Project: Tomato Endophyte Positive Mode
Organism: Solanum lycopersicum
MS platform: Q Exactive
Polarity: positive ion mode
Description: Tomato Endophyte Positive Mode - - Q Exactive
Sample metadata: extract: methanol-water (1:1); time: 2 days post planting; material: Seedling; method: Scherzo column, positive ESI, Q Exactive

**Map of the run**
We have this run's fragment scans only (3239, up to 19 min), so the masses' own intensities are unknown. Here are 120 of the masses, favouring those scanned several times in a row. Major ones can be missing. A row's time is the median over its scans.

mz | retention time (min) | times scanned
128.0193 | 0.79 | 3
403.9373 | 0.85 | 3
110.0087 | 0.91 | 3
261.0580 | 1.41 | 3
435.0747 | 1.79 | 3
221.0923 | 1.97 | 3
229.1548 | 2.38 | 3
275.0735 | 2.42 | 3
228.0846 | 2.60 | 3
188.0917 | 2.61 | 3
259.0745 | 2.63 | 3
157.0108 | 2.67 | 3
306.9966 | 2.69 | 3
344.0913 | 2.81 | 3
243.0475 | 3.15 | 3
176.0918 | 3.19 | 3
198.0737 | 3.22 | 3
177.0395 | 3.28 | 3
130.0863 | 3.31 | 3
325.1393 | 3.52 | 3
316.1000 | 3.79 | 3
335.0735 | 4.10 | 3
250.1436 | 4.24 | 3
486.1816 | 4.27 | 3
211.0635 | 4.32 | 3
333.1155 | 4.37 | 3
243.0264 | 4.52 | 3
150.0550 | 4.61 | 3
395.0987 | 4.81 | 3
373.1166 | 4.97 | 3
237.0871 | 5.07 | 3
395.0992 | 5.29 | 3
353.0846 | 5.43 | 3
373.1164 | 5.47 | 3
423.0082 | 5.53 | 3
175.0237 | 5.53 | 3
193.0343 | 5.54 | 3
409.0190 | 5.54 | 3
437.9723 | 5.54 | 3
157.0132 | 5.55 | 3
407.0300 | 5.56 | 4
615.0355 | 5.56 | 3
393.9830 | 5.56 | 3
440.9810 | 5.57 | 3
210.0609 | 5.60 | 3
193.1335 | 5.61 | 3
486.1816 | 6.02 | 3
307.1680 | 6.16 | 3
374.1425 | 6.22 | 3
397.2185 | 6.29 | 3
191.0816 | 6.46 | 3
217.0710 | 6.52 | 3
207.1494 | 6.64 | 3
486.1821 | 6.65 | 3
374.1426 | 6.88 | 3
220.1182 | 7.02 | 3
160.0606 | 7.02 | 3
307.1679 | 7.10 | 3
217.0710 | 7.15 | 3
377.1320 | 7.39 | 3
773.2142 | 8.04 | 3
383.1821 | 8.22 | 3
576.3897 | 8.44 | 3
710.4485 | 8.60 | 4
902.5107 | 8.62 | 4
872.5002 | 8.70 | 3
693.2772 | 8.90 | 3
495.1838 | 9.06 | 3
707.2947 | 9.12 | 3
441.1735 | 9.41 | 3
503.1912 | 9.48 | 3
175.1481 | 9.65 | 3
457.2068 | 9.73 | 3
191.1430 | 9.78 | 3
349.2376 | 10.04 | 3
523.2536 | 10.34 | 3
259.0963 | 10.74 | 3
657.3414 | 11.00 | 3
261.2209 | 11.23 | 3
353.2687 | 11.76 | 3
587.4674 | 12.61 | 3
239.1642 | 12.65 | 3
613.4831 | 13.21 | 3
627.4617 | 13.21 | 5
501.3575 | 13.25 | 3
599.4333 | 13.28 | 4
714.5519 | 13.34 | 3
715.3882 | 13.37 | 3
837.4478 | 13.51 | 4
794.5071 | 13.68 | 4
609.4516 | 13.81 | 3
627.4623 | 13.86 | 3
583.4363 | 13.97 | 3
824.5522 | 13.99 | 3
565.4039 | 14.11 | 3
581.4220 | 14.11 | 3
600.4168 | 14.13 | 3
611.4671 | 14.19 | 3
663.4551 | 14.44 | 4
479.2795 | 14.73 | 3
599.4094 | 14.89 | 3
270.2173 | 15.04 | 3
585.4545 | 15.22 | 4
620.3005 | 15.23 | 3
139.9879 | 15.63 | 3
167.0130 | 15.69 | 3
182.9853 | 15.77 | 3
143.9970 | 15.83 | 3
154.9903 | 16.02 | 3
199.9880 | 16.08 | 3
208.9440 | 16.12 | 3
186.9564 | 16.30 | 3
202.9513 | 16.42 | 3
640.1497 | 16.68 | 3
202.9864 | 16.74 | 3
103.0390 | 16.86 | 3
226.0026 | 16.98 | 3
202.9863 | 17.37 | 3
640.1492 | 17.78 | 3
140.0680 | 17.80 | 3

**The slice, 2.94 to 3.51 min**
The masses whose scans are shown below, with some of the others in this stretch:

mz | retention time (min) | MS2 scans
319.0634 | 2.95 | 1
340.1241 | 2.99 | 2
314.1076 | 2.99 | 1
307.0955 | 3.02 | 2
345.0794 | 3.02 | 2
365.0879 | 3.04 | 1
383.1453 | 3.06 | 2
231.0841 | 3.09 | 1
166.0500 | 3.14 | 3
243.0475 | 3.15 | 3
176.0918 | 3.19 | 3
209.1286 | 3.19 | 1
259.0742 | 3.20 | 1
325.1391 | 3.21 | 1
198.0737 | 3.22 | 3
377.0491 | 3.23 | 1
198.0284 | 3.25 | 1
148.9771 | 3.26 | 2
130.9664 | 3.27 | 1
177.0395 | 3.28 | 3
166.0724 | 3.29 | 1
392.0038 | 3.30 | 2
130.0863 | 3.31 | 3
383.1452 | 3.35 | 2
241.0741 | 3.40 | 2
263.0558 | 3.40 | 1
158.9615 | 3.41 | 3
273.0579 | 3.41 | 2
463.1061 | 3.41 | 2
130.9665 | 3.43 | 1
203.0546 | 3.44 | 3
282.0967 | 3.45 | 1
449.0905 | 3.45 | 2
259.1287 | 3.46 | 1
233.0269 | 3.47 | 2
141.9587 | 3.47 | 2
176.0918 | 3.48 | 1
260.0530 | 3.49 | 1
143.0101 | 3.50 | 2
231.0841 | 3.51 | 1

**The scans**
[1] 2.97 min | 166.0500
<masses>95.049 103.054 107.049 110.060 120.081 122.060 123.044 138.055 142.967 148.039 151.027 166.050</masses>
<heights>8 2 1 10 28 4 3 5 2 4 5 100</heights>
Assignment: C8H8NO3+; most likely C8H7NO3 as [M+H]+. No structure assigned.
Structure candidates for C8H7NO3 [M+H]+, most likely first:
Coixol, COc1ccc2nc(O)oc2c1 (0.23)
5-methoxy-3H-1,3-benzoxazol-2-one, COc1ccc2oc(=O)[nH]c2c1 (0.11)
something else (0.66)
Annotated peaks:
166.050 precursor
151.027 C7H5NO3+•
148.039 C8H6NO2+ (H2O lost)
138.055 C7H8NO2+ (CO lost)
123.044 C7H7O2+ (HNCO lost)
122.060 C7H8NO+ (CO2 lost)
110.060 C6H8NO+ (C2O2 lost)
107.049 C7H7O+ (CHNO2 lost)
95.049 C6H7O+ (C2HNO2 lost)

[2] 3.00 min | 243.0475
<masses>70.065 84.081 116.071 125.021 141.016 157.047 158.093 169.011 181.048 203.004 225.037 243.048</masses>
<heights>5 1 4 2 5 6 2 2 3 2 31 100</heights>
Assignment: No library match. No formula scored well. Neutral losses: H2O to 225.037, C3H2O3 to 157.047.

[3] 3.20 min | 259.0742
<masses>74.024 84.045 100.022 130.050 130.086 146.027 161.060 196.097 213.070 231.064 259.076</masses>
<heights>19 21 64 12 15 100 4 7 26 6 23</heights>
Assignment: Composition C10H15N2O4S+; not identified further. Class: Carboxylic acids and derivatives.
Annotated peaks:
259.076 precursor
213.070 C9H13N2O2S+ (CH2O2 lost)
196.097 C10H14NO3+ (HNOS lost)
161.060 C10H9O2+
146.027 C5H8NO2S+
130.086 C6H12NO2+
130.050 C5H8NO3+
100.022 C4H6NS+
84.045 C4H6NO+
74.024 C2H4NO2+

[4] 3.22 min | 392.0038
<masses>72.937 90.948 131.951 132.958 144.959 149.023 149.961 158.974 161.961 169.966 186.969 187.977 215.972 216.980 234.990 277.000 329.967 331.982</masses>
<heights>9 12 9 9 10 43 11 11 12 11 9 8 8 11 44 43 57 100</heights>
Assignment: Likely inorganic or metal-containing ion.

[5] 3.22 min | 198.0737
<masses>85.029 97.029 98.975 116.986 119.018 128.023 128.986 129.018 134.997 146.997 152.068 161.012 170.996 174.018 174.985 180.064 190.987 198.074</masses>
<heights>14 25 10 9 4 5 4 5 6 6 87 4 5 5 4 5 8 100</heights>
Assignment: C7H13NNaO4+; most likely C7H13NO4 as [M+Na]+. No structure assigned.
Structure candidates for C7H13NO4 [M+Na]+, most likely first:
2-aminoheptanedioic acid, NC(CCCCC(=O)O)C(=O)O (0.11)
2-[[(1R)-1-carboxyethyl]amino]butanoic acid, CCC(NC(C)C(=O)O)C(=O)O (0.03)
something else (0.86)
Annotated peaks:
198.074 precursor
152.068 C6H11NNaO2+ (CH2O2 lost)
129.018 C5H5O4+
97.029 C5H5O2+
85.029 C4H5O2+

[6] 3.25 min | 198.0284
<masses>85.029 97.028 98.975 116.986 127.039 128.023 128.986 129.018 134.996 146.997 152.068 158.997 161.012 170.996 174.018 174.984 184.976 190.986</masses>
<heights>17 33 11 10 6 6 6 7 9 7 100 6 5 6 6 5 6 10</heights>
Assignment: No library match. No formula scored well. Low-mass fragments fit 129.018 C5H5O4+.

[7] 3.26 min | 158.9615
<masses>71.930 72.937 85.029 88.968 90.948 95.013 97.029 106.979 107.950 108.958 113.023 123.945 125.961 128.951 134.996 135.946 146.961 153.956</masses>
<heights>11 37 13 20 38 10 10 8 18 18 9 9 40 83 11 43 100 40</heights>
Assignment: Likely salt cluster ion.

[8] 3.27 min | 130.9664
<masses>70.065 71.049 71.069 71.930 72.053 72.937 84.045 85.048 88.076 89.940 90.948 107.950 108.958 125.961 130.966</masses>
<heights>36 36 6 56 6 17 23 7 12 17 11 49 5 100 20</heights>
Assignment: Likely inorganic or metal-containing ion.

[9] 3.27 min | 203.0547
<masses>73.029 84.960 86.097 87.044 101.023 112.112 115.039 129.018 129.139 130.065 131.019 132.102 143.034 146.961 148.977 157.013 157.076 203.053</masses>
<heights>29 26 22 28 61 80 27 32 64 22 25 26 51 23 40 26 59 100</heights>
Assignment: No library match. No formula scored well. Neutral losses: C2H6O to 157.013, C2H4O2 to 143.034. Low-mass fragments fit 157.013 C6H5O5+, 143.034 C6H7O4+, 129.018 C5H5O4+, 115.039 C5H7O3+, 101.023 C4H5O3+, 87.044 C4H7O2+, 73.029 C3H5O2+.

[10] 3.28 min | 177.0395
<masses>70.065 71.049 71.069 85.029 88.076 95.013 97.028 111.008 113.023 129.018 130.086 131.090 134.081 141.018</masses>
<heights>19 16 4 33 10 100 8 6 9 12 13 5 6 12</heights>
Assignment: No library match. No formula scored well. Neutral losses: 2 H2O to 141.018. Low-mass fragments fit 129.018 C5H5O4+, 113.023 C5H5O3+, 111.008 C5H3O3+, 97.028 C5H5O2+, 85.029 C4H5O2+, 71.049 C4H7O+.

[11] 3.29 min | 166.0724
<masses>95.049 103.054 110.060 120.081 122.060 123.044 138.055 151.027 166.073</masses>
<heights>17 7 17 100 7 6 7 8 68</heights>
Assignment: Ion formula probably C6H8N5O+.

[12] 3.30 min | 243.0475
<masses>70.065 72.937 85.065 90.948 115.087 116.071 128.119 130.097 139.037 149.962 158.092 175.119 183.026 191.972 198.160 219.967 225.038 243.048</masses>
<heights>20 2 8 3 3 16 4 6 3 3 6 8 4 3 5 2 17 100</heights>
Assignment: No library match. No formula scored well. Neutral losses: H2O to 225.038, C2H4O2 to 183.026. Low-mass fragments fit 85.065 C5H9O+.

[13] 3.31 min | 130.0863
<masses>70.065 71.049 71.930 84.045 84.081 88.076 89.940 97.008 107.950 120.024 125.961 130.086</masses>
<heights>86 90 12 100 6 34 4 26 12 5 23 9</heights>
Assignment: C6H12NO2+; most likely C6H11NO2 as [M+H]+. No structure assigned.
Structure candidates for C6H11NO2 [M+H]+, most likely first:
4-Acetamidobutanal, CC(=O)NCCCC=O (0.19)
something else (0.81)
Annotated peaks:
130.086 precursor
88.076 C4H10NO+ (C2H2O lost)
84.081 C5H10N+ (CH2O2 lost)
84.045 C4H6NO+ (C2H6O lost)
71.049 C4H7O+ (C2H5NO lost)
70.065 C4H8N+ (C2H4O2 lost)

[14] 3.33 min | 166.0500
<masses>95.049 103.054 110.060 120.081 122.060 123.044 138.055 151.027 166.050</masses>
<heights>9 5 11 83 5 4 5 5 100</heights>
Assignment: Composition C8H8NO3+; not identified further. A better scan would help confirm this.

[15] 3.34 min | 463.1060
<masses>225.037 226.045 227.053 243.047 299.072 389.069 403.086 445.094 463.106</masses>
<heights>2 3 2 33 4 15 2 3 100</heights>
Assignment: Ion formula probably C16H24NaO14+.
Annotated peaks:
463.106 precursor
445.094 C16H22NaO13+ (H2O lost)
403.086 C14H20NaO12+ (C2H4O2 lost)
389.069 C13H18NaO12+ (C3H6O2 lost)
243.047 C8H12NaO7+
227.053 C8H12NaO6+
225.037 C8H10NaO6+

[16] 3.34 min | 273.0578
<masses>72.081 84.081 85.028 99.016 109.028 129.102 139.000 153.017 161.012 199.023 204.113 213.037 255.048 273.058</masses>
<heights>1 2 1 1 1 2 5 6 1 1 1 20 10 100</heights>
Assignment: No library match. No formula scored well. Neutral losses: H2O to 255.048, C2H4O2 to 213.037. Low-mass fragments fit 109.028 C6H5O2+, 85.028 C4H5O2+, 72.081 C4H10N+.

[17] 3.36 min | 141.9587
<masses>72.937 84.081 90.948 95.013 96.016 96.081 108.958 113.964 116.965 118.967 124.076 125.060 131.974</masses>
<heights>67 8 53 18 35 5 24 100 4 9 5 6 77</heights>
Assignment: Likely inorganic or metal-containing ion.

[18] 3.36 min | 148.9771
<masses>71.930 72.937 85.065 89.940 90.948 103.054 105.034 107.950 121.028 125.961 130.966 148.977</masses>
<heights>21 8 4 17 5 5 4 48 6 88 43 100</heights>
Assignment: Probably not a sample metabolite as such: iron adduct ion, FeC2H7NO3+.

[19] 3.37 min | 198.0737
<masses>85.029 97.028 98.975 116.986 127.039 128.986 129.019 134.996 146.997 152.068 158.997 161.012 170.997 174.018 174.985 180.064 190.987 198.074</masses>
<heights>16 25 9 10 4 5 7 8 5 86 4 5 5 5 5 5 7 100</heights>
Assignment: C7H13NNaO4+; most likely C7H13NO4 as [M+Na]+. No structure assigned.
Structure candidates for C7H13NO4 [M+Na]+, most likely first:
2-aminoheptanedioic acid, NC(CCCCC(=O)O)C(=O)O (0.11)
2-[[(1R)-1-carboxyethyl]amino]butanoic acid, CCC(NC(C)C(=O)O)C(=O)O (0.03)
something else (0.86)
Annotated peaks:
198.074 precursor
152.068 C6H11NNaO2+ (CH2O2 lost)
129.019 C5H5O4+
127.039 C6H7O3+
97.028 C5H5O2+
85.029 C4H5O2+

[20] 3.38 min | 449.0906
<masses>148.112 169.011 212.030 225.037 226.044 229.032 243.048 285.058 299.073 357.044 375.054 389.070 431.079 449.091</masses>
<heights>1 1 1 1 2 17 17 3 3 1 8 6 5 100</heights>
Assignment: Ion formula probably C15H22NaO14+.
Annotated peaks:
449.091 precursor
431.079 C15H20NaO13+ (H2O lost)
389.070 C13H18NaO12+ (C2H4O2 lost)
375.054 C12H16NaO12+ (C3H6O2 lost)
299.073 C11H16NaO8+
285.058 C10H14NaO8+
243.048 C8H12NaO7+
229.032 C7H10NaO7+
225.037 C8H10NaO6+
169.011 C5H6NaO5+

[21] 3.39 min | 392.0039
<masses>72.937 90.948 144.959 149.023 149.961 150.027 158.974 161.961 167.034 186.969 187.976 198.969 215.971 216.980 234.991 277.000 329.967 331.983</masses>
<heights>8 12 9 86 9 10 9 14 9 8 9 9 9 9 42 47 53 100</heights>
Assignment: Likely inorganic or metal-containing ion.

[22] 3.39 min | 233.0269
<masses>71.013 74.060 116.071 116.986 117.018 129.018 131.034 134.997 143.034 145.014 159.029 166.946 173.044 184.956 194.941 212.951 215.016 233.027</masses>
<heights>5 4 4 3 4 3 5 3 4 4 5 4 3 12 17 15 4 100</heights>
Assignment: C6H10NaO8+; most likely C6H10O8 as [M+Na]+. No structure assigned.

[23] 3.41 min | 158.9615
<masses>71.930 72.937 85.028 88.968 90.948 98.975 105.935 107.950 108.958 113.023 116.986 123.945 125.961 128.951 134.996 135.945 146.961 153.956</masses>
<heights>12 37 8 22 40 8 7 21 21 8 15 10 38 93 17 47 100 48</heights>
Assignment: Likely salt cluster ion.

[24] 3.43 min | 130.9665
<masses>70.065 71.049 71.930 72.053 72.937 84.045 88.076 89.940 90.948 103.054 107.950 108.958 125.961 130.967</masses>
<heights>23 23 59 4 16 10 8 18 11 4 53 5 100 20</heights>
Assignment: Likely inorganic or metal-containing ion.

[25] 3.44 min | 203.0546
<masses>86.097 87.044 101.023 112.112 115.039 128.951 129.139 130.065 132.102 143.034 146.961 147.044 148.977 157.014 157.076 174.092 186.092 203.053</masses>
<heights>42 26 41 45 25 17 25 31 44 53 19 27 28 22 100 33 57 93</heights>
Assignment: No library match. No formula scored well. Neutral losses: C2H6O to 157.014, C2H4O2 to 143.034. Low-mass fragments fit 157.014 C6H5O5+, 143.034 C6H7O4+, 115.039 C5H7O3+, 101.023 C4H5O3+, 87.044 C4H7O2+.

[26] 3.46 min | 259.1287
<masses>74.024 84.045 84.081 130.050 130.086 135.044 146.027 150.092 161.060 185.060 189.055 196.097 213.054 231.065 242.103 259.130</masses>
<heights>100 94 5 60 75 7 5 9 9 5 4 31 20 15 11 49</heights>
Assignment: C11H19N2O5+; most likely C11H18N2O5 as [M+H]+. No structure assigned.
Structure candidates for C11H18N2O5 [M+H]+, most likely first:
C=C(C)CC(NC(=O)CCC(N)C(=O)O)C(=O)O (in silico) (0.12)
something else (0.88)
Annotated peaks:
259.130 precursor
242.103 C11H16NO5+ (NH3 lost)
196.097 C10H14NO3+ (CH5NO2 lost)
161.060 C10H9O2+
150.092 C9H12NO+
135.044 C8H7O2+
130.086 C6H12NO2+
130.050 C5H8NO3+
84.081 C5H10N+
84.045 C4H6NO+
74.024 C2H4NO2+

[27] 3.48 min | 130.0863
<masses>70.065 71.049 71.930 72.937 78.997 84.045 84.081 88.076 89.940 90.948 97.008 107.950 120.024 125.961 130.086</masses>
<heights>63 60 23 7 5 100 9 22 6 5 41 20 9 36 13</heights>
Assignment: C6H12NO2+; most likely C6H11NO2 as [M+H]+. No structure assigned.
Structure candidates for C6H11NO2 [M+H]+, most likely first:
4-Acetamidobutanal, CC(=O)NCCCC=O (0.19)
something else (0.81)
Annotated peaks:
130.086 precursor
88.076 C4H10NO+ (C2H2O lost)
84.081 C5H10N+ (CH2O2 lost)
84.045 C4H6NO+ (C2H6O lost)
71.049 C4H7O+ (C2H5NO lost)
70.065 C4H8N+ (C2H4O2 lost)

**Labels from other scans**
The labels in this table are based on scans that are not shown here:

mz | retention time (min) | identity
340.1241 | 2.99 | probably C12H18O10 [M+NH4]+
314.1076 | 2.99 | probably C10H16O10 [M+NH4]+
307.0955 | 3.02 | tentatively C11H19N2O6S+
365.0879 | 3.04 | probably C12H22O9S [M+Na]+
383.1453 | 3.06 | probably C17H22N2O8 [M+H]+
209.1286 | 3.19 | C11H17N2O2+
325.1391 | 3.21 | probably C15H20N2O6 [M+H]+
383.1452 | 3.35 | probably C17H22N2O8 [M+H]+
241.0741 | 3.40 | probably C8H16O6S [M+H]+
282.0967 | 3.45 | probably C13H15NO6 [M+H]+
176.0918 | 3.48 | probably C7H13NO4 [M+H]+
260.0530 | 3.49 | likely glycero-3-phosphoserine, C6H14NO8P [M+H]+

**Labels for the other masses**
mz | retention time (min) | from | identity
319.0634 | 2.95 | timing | probably [M+Na]+ of the molecule that gives 314.1076 (C10H16O10)
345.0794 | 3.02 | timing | probably [M+Na]+ of the molecule that gives 340.1241 (C12H18O10)
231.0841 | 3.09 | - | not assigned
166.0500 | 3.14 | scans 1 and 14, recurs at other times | probably C8H7NO3 [M+H]+ (perhaps background, or a peak's tail)
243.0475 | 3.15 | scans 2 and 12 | not assigned
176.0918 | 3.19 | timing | probably [M+H]+ of the molecule that gives 198.0737 (C7H13NO4)
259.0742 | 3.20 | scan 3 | C10H15N2O4S+
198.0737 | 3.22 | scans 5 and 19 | probably C7H13NO4 [M+Na]+
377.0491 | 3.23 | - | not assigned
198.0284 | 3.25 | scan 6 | not assigned
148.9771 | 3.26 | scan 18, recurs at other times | probably an iron adduct ion (perhaps background, or a peak's tail)
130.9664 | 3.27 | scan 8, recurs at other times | probably an inorganic or metal-containing ion (perhaps background, or a peak's tail)
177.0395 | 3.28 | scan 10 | not assigned
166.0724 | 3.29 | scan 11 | tentatively C6H8N5O+
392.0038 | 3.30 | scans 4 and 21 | probably an inorganic or metal-containing ion
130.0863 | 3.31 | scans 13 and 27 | probably C6H11NO2 [M+H]+
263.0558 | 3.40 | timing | probably [M+Na]+ of the molecule that gives 241.0741 (C8H16O6S)
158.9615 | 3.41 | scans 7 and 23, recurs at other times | probably a salt cluster ion (perhaps background, or a peak's tail)
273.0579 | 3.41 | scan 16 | not assigned
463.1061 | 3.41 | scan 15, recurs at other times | tentatively C16H24NaO14+ (perhaps background, or a peak's tail)
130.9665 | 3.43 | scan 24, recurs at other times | probably an inorganic or metal-containing ion (perhaps background, or a peak's tail)
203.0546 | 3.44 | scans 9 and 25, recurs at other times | not assigned (perhaps background, or a peak's tail)
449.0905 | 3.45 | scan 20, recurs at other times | tentatively C15H22NaO14+ (perhaps background, or a peak's tail)
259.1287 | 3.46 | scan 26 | probably C11H18N2O5 [M+H]+
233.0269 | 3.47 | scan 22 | probably C6H10O8 [M+Na]+
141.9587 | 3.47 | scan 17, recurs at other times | probably an inorganic or metal-containing ion (perhaps background, or a peak's tail)
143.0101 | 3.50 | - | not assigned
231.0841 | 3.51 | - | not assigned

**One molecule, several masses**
- At 2.99 min, 2 masses probably come from one molecule, C12H18O10: 340.1241 [M+NH4]+ and 345.0794 [M+Na]+.
- At 2.99 min, 2 masses probably come from one molecule, C10H16O10: 314.1076 [M+NH4]+ and 319.0634 [M+Na]+.
- At 3.22 min, 2 masses probably come from one molecule, C7H13NO4: 198.0737 [M+Na]+ and 176.0918 [M+H]+.
- At 3.40 min, 2 masses probably come from one molecule, C8H16O6S: 241.0741 [M+H]+ and 263.0558 [M+Na]+.